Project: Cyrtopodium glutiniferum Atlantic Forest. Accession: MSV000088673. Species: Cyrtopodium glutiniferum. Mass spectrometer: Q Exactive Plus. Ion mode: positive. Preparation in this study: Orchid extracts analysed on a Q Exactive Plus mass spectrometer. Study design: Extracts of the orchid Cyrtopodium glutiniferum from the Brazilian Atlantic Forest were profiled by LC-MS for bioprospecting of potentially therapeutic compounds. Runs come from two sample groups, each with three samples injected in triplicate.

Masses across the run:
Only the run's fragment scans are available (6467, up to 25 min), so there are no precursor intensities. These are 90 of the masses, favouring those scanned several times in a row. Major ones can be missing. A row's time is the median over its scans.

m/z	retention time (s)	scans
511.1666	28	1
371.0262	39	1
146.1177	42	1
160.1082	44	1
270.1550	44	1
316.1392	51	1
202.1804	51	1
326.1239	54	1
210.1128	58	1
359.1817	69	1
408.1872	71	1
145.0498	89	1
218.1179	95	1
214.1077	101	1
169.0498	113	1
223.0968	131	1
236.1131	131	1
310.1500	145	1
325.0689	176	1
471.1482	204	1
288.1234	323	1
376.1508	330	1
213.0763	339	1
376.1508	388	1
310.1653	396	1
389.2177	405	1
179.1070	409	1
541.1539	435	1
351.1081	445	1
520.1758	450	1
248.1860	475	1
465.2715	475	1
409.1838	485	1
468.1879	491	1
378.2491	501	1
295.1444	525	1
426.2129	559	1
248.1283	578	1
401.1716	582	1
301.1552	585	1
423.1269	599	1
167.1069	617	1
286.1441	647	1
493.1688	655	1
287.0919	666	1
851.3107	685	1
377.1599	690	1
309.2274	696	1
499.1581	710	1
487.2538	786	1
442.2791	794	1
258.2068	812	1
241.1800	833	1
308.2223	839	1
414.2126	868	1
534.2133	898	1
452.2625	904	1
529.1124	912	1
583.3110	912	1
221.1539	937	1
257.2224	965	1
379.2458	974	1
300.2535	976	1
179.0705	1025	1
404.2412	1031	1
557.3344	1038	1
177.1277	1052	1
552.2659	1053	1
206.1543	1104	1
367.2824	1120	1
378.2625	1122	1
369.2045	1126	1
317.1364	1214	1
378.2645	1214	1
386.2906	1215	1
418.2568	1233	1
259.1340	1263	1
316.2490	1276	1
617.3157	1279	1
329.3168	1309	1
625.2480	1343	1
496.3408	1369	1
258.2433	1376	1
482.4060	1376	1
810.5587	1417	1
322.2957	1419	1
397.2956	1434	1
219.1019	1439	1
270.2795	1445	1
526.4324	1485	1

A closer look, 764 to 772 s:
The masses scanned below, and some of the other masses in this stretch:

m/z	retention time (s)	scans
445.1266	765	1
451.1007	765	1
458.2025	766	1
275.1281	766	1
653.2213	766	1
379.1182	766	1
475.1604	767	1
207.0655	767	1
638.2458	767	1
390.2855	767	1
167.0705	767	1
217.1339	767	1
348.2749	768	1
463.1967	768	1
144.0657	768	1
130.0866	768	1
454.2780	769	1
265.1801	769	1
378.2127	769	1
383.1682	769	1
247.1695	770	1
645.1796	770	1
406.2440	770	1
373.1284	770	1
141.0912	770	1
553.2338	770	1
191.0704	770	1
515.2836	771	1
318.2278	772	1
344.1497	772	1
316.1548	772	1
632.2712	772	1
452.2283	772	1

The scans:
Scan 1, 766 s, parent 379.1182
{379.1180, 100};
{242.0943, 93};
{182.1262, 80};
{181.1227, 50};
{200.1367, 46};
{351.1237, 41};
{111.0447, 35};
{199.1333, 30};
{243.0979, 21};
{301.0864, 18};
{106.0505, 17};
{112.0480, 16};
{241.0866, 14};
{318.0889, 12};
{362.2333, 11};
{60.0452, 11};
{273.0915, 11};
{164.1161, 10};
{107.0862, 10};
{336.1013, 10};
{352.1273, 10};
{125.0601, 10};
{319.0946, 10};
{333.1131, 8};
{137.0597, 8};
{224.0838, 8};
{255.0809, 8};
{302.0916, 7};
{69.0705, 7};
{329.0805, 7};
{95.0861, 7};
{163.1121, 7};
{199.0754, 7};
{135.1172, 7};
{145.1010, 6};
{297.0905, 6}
Best ion formula, uncertain: C22H19O6+.

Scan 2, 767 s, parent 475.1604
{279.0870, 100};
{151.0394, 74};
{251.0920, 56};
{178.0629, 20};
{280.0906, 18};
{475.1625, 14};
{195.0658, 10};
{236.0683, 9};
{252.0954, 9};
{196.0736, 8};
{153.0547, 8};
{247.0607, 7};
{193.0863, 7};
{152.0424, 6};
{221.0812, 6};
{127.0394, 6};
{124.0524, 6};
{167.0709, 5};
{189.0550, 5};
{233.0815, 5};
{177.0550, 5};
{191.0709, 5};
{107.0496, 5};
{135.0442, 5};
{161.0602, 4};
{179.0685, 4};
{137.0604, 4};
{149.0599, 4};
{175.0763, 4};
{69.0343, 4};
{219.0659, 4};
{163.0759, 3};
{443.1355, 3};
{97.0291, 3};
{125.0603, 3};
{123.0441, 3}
Best ion formula, uncertain: C24H27O10+.
Fragment ions: 107.0496: C7H7O+ | 127.0394: C6H7O3+ | 135.0442: C8H7O2+ | 137.0604: C8H9O2+ | 151.0394: C8H7O3+ | 153.0547: C8H9O3+ | 161.0602: C10H9O2+ | 167.0709: C9H11O3+ | 177.0550: C10H9O3+ | 178.0629: C10H10O3+• | 189.0550: C11H9O3+ | 191.0709: C11H11O3+ | 193.0863: C11H13O3+ | 195.0658: C10H11O4+ | 221.0812: C12H13O4+ | 233.0815: C13H13O4+ | 247.0607: C13H11O5+ | 251.0920: C13H15O5+ | 279.0870: C14H15O6+ | 475.1625: C24H27O10+ (precursor)

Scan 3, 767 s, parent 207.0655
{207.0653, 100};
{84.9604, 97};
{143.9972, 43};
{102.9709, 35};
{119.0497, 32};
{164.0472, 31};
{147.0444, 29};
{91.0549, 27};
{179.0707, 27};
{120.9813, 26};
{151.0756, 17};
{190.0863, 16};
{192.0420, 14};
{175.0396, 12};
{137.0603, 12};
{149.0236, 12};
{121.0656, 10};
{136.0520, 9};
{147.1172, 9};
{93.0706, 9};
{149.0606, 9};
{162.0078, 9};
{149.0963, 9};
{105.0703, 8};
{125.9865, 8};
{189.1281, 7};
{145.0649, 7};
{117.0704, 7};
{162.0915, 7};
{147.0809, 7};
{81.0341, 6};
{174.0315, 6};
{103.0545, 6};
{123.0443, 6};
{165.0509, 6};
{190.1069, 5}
The ion is C11H11O4+.
Fragment ions: 81.0341: C5H5O+ | 91.0549: C7H7+ | 93.0706: C7H9+ | 103.0545: C8H7+ | 105.0703: C8H9+ | 117.0704: C9H9+ (loss of C2H2O4) | 119.0497: C8H7O+ (loss of C3H4O3) | 121.0656: C8H9O+ (loss of C3H2O3) | 123.0443: C7H7O2+ (loss of C4H4O2) | 137.0603: C8H9O2+ (loss of C3H2O2) | 145.0649: C10H9O+ (loss of CH2O3) | 147.0444: C9H7O2+ (loss of C2H4O2) | 149.0236: C8H5O3+ (loss of C3H6O) | 149.0606: C9H9O2+ (loss of C2H2O2) | 151.0756: C9H11O2+ (loss of C2O2) | 164.0472: C9H8O3+• | 175.0396: C10H7O3+ (loss of CH4O) | 179.0707: C10H11O3+ (loss of CO) | 192.0420: C10H8O4+• | 207.0653: C11H11O4+ (precursor)

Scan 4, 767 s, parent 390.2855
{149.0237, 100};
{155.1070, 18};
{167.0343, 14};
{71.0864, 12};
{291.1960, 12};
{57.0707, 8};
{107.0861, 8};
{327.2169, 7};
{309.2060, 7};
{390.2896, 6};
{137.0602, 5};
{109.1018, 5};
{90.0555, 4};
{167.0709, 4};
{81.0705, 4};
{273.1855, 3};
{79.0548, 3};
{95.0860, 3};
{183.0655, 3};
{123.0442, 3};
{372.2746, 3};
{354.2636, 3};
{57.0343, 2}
Best ion formula, uncertain: C20H40NO6+. This spectrum alone may not be enough to confirm it.
Fragment ions: 57.0707: C4H9+ | 71.0864: C5H11+ | 107.0861: C8H11+ | 109.1018: C8H13+ | 137.0602: C8H9O2+ | 149.0237: C8H5O3+ | 155.1070: C9H15O2+ | 167.0343: C8H7O4+ | 291.1960: C18H27O3+ | 390.2896: C20H40NO6+ (precursor)

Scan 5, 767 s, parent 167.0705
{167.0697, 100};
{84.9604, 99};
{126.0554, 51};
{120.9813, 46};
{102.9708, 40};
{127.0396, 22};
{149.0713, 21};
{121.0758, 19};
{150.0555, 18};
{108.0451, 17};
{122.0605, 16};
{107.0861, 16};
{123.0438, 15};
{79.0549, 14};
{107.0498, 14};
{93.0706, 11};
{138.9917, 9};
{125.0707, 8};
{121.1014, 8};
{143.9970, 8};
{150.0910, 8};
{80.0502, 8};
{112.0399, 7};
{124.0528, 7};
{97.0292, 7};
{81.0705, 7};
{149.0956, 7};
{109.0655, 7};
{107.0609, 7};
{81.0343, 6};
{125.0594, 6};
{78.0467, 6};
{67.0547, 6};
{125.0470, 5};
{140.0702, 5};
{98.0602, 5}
Best ion formula, uncertain: C9H11O3+. Much of the strong signal is not assigned to this ion.

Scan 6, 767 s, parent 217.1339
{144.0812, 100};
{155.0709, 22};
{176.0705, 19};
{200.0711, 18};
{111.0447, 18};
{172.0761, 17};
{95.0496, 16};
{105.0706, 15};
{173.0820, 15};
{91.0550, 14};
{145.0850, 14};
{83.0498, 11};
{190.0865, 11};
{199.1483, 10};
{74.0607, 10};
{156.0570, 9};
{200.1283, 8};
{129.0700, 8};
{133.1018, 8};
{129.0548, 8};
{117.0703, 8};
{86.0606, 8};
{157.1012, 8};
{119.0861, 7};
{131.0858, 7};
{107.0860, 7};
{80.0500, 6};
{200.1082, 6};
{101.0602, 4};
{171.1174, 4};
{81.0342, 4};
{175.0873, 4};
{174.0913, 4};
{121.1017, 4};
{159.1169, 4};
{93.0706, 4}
[M+H]+ of C13H16N2O; probably C3:0 Tryptamine, CCC(=O)NCCc1c[nH]c2ccccc12 or a near isomer. Likely class: Indoles and derivatives.
Structure candidates for C13H16N2O [M+H]+, most likely first: C3:0 Tryptamine, CCC(=O)NCCc1c[nH]c2ccccc12: 0.26 | not listed: 0.74
Fragment ions: 74.0607: C3H8NO+ | 80.0500: C5H6N+ | 83.0498: C5H7O+ | 86.0606: C4H8NO+ | 91.0550: C7H7+ | 95.0496: C6H7O+ | 105.0706: C8H9+ | 107.0860: C8H11+ | 117.0703: C9H9+ | 119.0861: C9H11+ (loss of C4H6N2O) | 129.0700: C10H9+ (loss of C3H8N2O) | 131.0858: C10H11+ (loss of C3H6N2O) | 133.1018: C10H13+ (loss of C3H4N2O) | 144.0812: C10H10N+ (loss of C3H7NO) | 157.1012: C12H13+ (loss of CH4N2O) | 172.0761: C11H10NO+ (loss of C2H7N) | 200.1082: C13H14NO+ (loss of NH3)

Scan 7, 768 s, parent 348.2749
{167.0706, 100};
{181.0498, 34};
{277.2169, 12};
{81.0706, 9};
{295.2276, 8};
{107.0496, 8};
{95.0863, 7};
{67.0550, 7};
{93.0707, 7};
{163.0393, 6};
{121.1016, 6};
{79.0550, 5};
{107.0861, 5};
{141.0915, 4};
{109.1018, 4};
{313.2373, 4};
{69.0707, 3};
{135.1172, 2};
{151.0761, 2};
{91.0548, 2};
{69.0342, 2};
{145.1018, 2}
Likely formula C18H34O5 ([M+NH4]+, ion C18H38NO5+).
Fragment ions: 67.0550: C5H7+ | 79.0550: C6H7+ | 81.0706: C6H9+ | 93.0707: C7H9+ | 95.0863: C7H11+ | 107.0496: C7H7O+ | 107.0861: C8H11+ | 109.1018: C8H13+ | 121.1016: C9H13+ | 141.0915: C8H13O2+ | 167.0706: C9H11O3+ | 277.2169: C18H29O2+ | 295.2276: C18H31O3+ (loss of 2 H2O + NH3)

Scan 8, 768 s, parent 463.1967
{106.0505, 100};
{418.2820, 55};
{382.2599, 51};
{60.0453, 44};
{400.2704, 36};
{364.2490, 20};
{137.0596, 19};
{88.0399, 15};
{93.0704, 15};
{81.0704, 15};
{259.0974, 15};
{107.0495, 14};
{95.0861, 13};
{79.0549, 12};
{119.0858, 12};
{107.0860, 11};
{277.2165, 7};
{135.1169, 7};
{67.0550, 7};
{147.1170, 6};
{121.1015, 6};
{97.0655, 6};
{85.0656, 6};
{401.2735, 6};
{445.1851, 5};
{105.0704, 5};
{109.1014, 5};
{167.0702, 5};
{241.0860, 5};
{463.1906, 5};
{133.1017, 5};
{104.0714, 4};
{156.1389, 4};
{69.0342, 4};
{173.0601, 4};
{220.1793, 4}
Small ions: 121.1015 C9H13+, 119.0858 C9H11+, 109.1014 C8H13+, 107.0860 C8H11+, 107.0495 C7H7O+, 106.0505 C3H8NO3+, 105.0704 C8H9+, 97.0655 C6H9O+, 95.0861 C7H11+, 93.0704 C7H9+, 88.0399 C3H6NO2+, 85.0656 C5H9O+, 81.0704 C6H9+, 79.0549 C6H7+, 67.0550 C5H7+.

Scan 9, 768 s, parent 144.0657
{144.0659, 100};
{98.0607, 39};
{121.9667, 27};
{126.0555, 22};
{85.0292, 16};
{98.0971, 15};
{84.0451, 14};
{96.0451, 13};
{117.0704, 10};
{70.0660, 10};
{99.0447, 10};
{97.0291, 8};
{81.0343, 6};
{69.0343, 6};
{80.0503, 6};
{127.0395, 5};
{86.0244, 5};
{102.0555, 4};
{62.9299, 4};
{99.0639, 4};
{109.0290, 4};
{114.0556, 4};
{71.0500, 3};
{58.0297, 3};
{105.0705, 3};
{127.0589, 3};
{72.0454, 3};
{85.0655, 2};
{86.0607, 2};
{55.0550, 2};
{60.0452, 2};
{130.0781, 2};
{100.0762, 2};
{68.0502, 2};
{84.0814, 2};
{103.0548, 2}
The ion is C6H10NO3+.
Fragment ions: 55.0550: C4H7+ (loss of C2H3NO3) | 58.0297: C2H4NO+ (loss of C4H6O2) | 60.0452: C2H6NO+ (loss of C4H4O2) | 68.0502: C4H6N+ (loss of C2H4O3) | 69.0343: C4H5O+ (loss of C2H5NO2) | 70.0660: C4H8N+ (loss of C2H2O3) | 71.0500: C4H7O+ (loss of C2H3NO2) | 72.0454: C3H6NO+ (loss of C3H4O2) | 80.0503: C5H6N+ (loss of CH2O2 + H2O) | 81.0343: C5H5O+ (loss of CH5NO2) | 84.0451: C4H6NO+ (loss of C2H4O2) | 85.0292: C4H5O2+ (loss of C2H5NO) | 85.0655: C5H9O+ (loss of CHNO2) | 86.0244: C3H4NO2+ (loss of C3H6O) | 86.0607: C4H8NO+ (loss of C2H2O2) | 96.0451: C5H6NO+ (loss of CH4O2) | 97.0291: C5H5O2+ (loss of CH5NO) | 98.0607: C5H8NO+ (loss of CH2O2) | 99.0447: C5H7O2+ (loss of CH3NO) | 100.0762: C5H10NO+ (loss of CO2) | 102.0555: C4H8NO2+ (loss of C2H2O) | 109.0290: C6H5O2+ (loss of H2O + NH3) | 114.0556: C5H8NO2+ (loss of CH2O) | 126.0555: C6H8NO2+ (loss of H2O) | 127.0395: C6H7O3+ (loss of NH3) | 144.0659: C6H10NO3+ (precursor)

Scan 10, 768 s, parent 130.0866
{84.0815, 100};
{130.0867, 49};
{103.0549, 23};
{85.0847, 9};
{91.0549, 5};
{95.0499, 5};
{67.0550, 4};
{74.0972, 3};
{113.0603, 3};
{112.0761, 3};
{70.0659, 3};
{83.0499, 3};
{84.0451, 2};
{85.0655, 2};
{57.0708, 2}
Likely formula C6H11NO2 ([M+H]+, ion C6H12NO2+).
Fragment ions: 84.0815: C5H10N+ (loss of CH2O2) | 95.0499: C6H7O+ (loss of H2O + NH3) | 130.0867: C6H12NO2+ (precursor)

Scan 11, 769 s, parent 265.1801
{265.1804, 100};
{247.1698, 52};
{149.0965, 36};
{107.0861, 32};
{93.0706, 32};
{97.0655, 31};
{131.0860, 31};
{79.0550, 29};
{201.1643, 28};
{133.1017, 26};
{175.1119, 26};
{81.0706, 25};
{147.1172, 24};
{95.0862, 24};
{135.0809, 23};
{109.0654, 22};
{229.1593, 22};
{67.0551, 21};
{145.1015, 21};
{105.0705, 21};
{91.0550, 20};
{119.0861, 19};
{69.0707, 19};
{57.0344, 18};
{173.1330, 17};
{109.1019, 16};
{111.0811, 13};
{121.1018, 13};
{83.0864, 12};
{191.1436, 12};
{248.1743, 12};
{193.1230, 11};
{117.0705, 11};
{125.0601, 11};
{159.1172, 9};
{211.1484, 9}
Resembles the [M+H-2H2O]+ spectrum of FA 18:2;O3 (m/z 293.2111); the precursor differs by -C2H4. Ion formula C16H25O3+. The scaffold is a hypothesis.
Fragment ions: 67.0551: C5H7+ | 69.0707: C5H9+ | 79.0550: C6H7+ | 81.0706: C6H9+ | 83.0864: C6H11+ | 91.0550: C7H7+ | 93.0706: C7H9+ | 95.0862: C7H11+ | 97.0655: C6H9O+ | 105.0705: C8H9+ | 107.0861: C8H11+ | 109.0654: C7H9O+ | 109.1019: C8H13+ | 117.0705: C9H9+ | 119.0861: C9H11+ | 121.1018: C9H13+ | 131.0860: C10H11+ | 133.1017: C10H13+ | 135.0809: C9H11O+ | 145.1015: C11H13+ | 147.1172: C11H15+ | 149.0965: C10H13O+ | 159.1172: C12H15+ | 173.1330: C13H17+ (loss of C3H8O3) | 201.1643: C15H21+ (loss of CH2O2 + H2O) | 211.1484: C16H19+ (loss of 3 H2O) | 229.1593: C16H21O+ (loss of 2 H2O) | 247.1698: C16H23O2+ (loss of H2O) | 265.1804: C16H25O3+ (precursor)

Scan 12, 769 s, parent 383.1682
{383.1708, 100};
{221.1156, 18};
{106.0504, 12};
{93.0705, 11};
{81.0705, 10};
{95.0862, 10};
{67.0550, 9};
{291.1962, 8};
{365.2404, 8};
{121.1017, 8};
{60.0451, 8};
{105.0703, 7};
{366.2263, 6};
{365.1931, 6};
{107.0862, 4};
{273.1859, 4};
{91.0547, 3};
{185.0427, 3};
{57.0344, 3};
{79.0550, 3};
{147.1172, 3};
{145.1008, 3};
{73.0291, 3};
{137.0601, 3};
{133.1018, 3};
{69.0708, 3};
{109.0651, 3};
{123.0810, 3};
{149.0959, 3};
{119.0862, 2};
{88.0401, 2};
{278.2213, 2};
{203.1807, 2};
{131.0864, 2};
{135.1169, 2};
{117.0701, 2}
Likely formula C17H28O8 ([M+Na]+, ion C17H28NaO8+). This scan alone may not settle the call.
Fragment ions: 57.0344: C3H5O+ | 67.0550: C5H7+ | 69.0708: C5H9+ | 73.0291: C3H5O2+ | 79.0550: C6H7+ | 81.0705: C6H9+ | 91.0547: C7H7+ | 93.0705: C7H9+ | 95.0862: C7H11+ | 105.0703: C8H9+ | 107.0862: C8H11+ | 109.0651: C7H9O+ | 117.0701: C9H9+ | 119.0862: C9H11+ | 121.1017: C9H13+ | 123.0810: C8H11O+ | 131.0864: C10H11+ | 133.1018: C10H13+ | 135.1169: C10H15+ | 137.0601: C8H9O2+ | 147.1172: C11H15+ | 149.0959: C10H13O+ | 185.0427: C6H10NaO5+ | 203.1807: C15H23+ | 221.1156: C11H18NaO3+ | 383.1708: C17H28NaO8+ (precursor)

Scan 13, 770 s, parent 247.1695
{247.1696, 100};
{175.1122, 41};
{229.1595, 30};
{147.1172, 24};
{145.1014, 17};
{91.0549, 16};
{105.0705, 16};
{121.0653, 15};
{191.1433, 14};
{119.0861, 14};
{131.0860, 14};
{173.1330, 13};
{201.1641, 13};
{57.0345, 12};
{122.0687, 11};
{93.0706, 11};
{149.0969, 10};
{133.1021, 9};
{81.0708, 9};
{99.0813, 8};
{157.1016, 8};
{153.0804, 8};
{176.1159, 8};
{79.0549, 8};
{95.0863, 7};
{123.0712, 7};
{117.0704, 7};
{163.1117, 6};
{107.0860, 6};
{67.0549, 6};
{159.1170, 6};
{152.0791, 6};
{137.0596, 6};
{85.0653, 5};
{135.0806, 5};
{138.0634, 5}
Likely formula C16H22O2 ([M+H]+, ion C16H23O2+).
Fragment ions: 57.0345: C3H5O+ | 67.0549: C5H7+ | 79.0549: C6H7+ | 81.0708: C6H9+ | 85.0653: C5H9O+ | 91.0549: C7H7+ | 93.0706: C7H9+ | 95.0863: C7H11+ | 99.0813: C6H11O+ | 105.0705: C8H9+ | 107.0860: C8H11+ | 117.0704: C9H9+ | 119.0861: C9H11+ | 121.0653: C8H9O+ | 131.0860: C10H11+ | 133.1021: C10H13+ | 135.0806: C9H11O+ | 137.0596: C8H9O2+ | 145.1014: C11H13+ | 147.1172: C11H15+ | 149.0969: C10H13O+ (loss of C6H10O) | 157.1016: C12H13+ (loss of C4H10O2) | 159.1170: C12H15+ (loss of C4H8O2) | 163.1117: C11H15O+ (loss of C5H8O) | 173.1330: C13H17+ (loss of C3H6O2) | 175.1122: C12H15O+ (loss of C4H8O) | 191.1433: C13H19O+ (loss of C3H4O) | 201.1641: C15H21+ (loss of CH2O2) | 229.1595: C16H21O+ (loss of H2O) | 247.1696: C16H23O2+ (precursor)

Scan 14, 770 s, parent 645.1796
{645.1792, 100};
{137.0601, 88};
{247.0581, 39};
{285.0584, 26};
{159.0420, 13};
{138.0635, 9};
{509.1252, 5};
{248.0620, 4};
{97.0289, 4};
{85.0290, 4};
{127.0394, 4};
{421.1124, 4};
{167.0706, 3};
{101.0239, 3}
Likely formula C29H34O15 ([M+Na]+, ion C29H34NaO15+).
Fragment ions: 85.0290: C4H5O2+ | 97.0289: C5H5O2+ | 127.0394: C6H7O3+ | 137.0601: C8H9O2+ | 159.0420: C8H8NaO2+ | 247.0581: C11H12NaO5+ | 421.1124: C18H22NaO10+ | 645.1792: C29H34NaO15+ (precursor)

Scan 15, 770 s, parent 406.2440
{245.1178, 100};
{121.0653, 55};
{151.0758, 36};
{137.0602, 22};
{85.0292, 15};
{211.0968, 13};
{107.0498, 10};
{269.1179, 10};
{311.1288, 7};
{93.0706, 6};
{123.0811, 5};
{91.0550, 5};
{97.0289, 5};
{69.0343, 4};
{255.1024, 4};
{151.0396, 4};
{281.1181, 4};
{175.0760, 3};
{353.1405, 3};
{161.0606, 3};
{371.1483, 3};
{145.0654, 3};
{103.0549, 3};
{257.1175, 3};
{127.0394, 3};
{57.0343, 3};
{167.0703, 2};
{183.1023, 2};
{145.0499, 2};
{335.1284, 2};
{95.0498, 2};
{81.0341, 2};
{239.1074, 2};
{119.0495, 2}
Ranked ion formulas (unconfirmed): C19H36NO8+ 0.37. Small ions: 123.0811 C8H11O+, 121.0653 C8H9O+, 107.0498 C7H7O+, 93.0706 C7H9+, 85.0292 C4H5O2+.

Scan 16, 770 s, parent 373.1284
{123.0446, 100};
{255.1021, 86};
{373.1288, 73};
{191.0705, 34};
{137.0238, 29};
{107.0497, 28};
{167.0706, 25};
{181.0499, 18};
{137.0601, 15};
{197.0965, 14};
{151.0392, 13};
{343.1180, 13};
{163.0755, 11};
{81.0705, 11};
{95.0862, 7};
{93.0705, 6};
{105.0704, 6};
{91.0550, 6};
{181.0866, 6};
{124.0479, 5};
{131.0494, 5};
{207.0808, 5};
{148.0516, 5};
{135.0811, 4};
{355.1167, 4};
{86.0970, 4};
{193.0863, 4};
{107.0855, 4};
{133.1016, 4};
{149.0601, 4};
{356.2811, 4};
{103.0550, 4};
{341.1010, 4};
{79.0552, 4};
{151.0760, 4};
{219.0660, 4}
Best ion formula, uncertain: C20H21O7+.
Fragment ions: 81.0705: C6H9+ | 91.0550: C7H7+ | 93.0705: C7H9+ | 95.0862: C7H11+ | 105.0704: C8H9+ | 107.0497: C7H7O+ | 107.0855: C8H11+ | 123.0446: C7H7O2+ | 131.0494: C9H7O+ | 133.1016: C10H13+ | 135.0811: C9H11O+ | 137.0238: C7H5O3+ | 137.0601: C8H9O2+ | 149.0601: C9H9O2+ | 151.0392: C8H7O3+ | 163.0755: C10H11O2+ | 167.0706: C9H11O3+ | 181.0499: C9H9O4+ | 181.0866: C10H13O3+ | 191.0705: C11H11O3+ | 193.0863: C11H13O3+ | 197.0965: C14H13O+ | 207.0808: C15H11O+ | 255.1021: C16H15O3+ | 373.1288: C20H21O7+ (precursor)

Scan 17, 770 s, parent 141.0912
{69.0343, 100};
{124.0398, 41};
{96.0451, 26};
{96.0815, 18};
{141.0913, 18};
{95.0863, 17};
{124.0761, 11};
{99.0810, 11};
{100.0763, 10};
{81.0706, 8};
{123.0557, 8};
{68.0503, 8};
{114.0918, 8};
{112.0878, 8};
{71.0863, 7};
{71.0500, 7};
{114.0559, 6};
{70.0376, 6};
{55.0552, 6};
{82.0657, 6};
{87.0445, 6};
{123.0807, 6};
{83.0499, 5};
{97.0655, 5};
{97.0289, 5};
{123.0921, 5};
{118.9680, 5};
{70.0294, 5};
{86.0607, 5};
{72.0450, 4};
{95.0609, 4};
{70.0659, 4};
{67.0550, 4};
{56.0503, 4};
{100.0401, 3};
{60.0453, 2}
The ion is C8H13O2+.
Fragment ions: 55.0552: C4H7+ (loss of C4H6O2) | 69.0343: C4H5O+ (loss of C4H8O) | 71.0500: C4H7O+ (loss of C4H6O) | 71.0863: C5H11+ (loss of C3H2O2) | 81.0706: C6H9+ (loss of C2H4O2) | 83.0499: C5H7O+ (loss of C3H6O) | 87.0445: C4H7O2+ (loss of C4H6) | 95.0863: C7H11+ (loss of CH2O2) | 97.0289: C5H5O2+ (loss of C3H8) | 97.0655: C6H9O+ (loss of C2H4O) | 99.0810: C6H11O+ (loss of C2H2O) | 123.0807: C8H11O+ (loss of H2O) | 141.0913: C8H13O2+ (precursor)

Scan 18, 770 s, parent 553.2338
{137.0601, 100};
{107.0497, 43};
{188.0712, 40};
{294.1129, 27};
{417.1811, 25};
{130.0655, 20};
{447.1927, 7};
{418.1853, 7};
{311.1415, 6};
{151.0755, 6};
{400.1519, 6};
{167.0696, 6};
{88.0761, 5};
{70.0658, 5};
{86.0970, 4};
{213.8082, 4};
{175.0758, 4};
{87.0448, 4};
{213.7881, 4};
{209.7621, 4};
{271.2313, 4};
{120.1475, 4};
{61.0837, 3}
Likely formula C33H32N2O6 ([M+H]+, ion C33H33N2O6+).
Fragment ions: 70.0658: C4H8N+ | 86.0970: C5H12N+ | 87.0448: C4H7O2+ | 88.0761: C4H10NO+ | 107.0497: C7H7O+ | 130.0655: C9H8N+ | 137.0601: C8H9O2+ | 151.0755: C9H11O2+ | 175.0758: C11H11O2+ | 188.0712: C11H10NO2+ | 294.1129: C18H16NO3+ | 311.1415: C18H19N2O3+ | 447.1927: C26H27N2O5+

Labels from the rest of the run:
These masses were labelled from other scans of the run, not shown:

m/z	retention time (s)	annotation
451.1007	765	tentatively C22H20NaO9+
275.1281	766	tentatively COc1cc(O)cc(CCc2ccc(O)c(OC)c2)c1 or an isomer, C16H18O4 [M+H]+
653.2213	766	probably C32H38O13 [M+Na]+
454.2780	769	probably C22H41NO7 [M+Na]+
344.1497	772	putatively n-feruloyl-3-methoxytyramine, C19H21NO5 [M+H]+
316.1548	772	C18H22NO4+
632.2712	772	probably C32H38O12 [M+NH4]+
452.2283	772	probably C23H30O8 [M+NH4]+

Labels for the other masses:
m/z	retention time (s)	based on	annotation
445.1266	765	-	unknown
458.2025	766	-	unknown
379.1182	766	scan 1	tentatively C22H19O6+
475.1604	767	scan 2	tentatively C24H27O10+
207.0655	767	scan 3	C11H11O4+
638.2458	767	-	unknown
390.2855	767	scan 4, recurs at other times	tentatively C20H40NO6+ (perhaps background, or a peak's tail)
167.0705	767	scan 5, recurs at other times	tentatively C9H11O3+ (the spectrum may be mixed) (perhaps background, or a peak's tail)
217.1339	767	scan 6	likely C3:0 Tryptamine or an isomer, C13H16N2O [M+H]+
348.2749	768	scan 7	probably C18H34O5 [M+NH4]+
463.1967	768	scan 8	unknown
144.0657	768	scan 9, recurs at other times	C6H10NO3+ (perhaps background, or a peak's tail)
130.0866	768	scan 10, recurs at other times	probably C6H11NO2 [M+H]+ (perhaps background, or a peak's tail)
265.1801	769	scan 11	C16H25O3+
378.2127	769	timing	probably [M+NH4]+ of the molecule that gives 383.1682 (C17H28O8)
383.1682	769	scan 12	probably C17H28O8 [M+Na]+
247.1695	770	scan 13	probably C16H22O2 [M+H]+
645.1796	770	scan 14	probably C29H34O15 [M+Na]+
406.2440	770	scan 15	unknown
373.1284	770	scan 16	tentatively C20H21O7+
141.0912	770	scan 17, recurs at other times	C8H13O2+ (perhaps background, or a peak's tail)
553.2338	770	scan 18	probably C33H32N2O6 [M+H]+
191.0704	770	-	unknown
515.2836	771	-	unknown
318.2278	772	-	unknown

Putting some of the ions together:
- At 769 s, 2 masses probably come from one molecule, C17H28O8: 383.1682 [M+Na]+ and 378.2127 [M+NH4]+.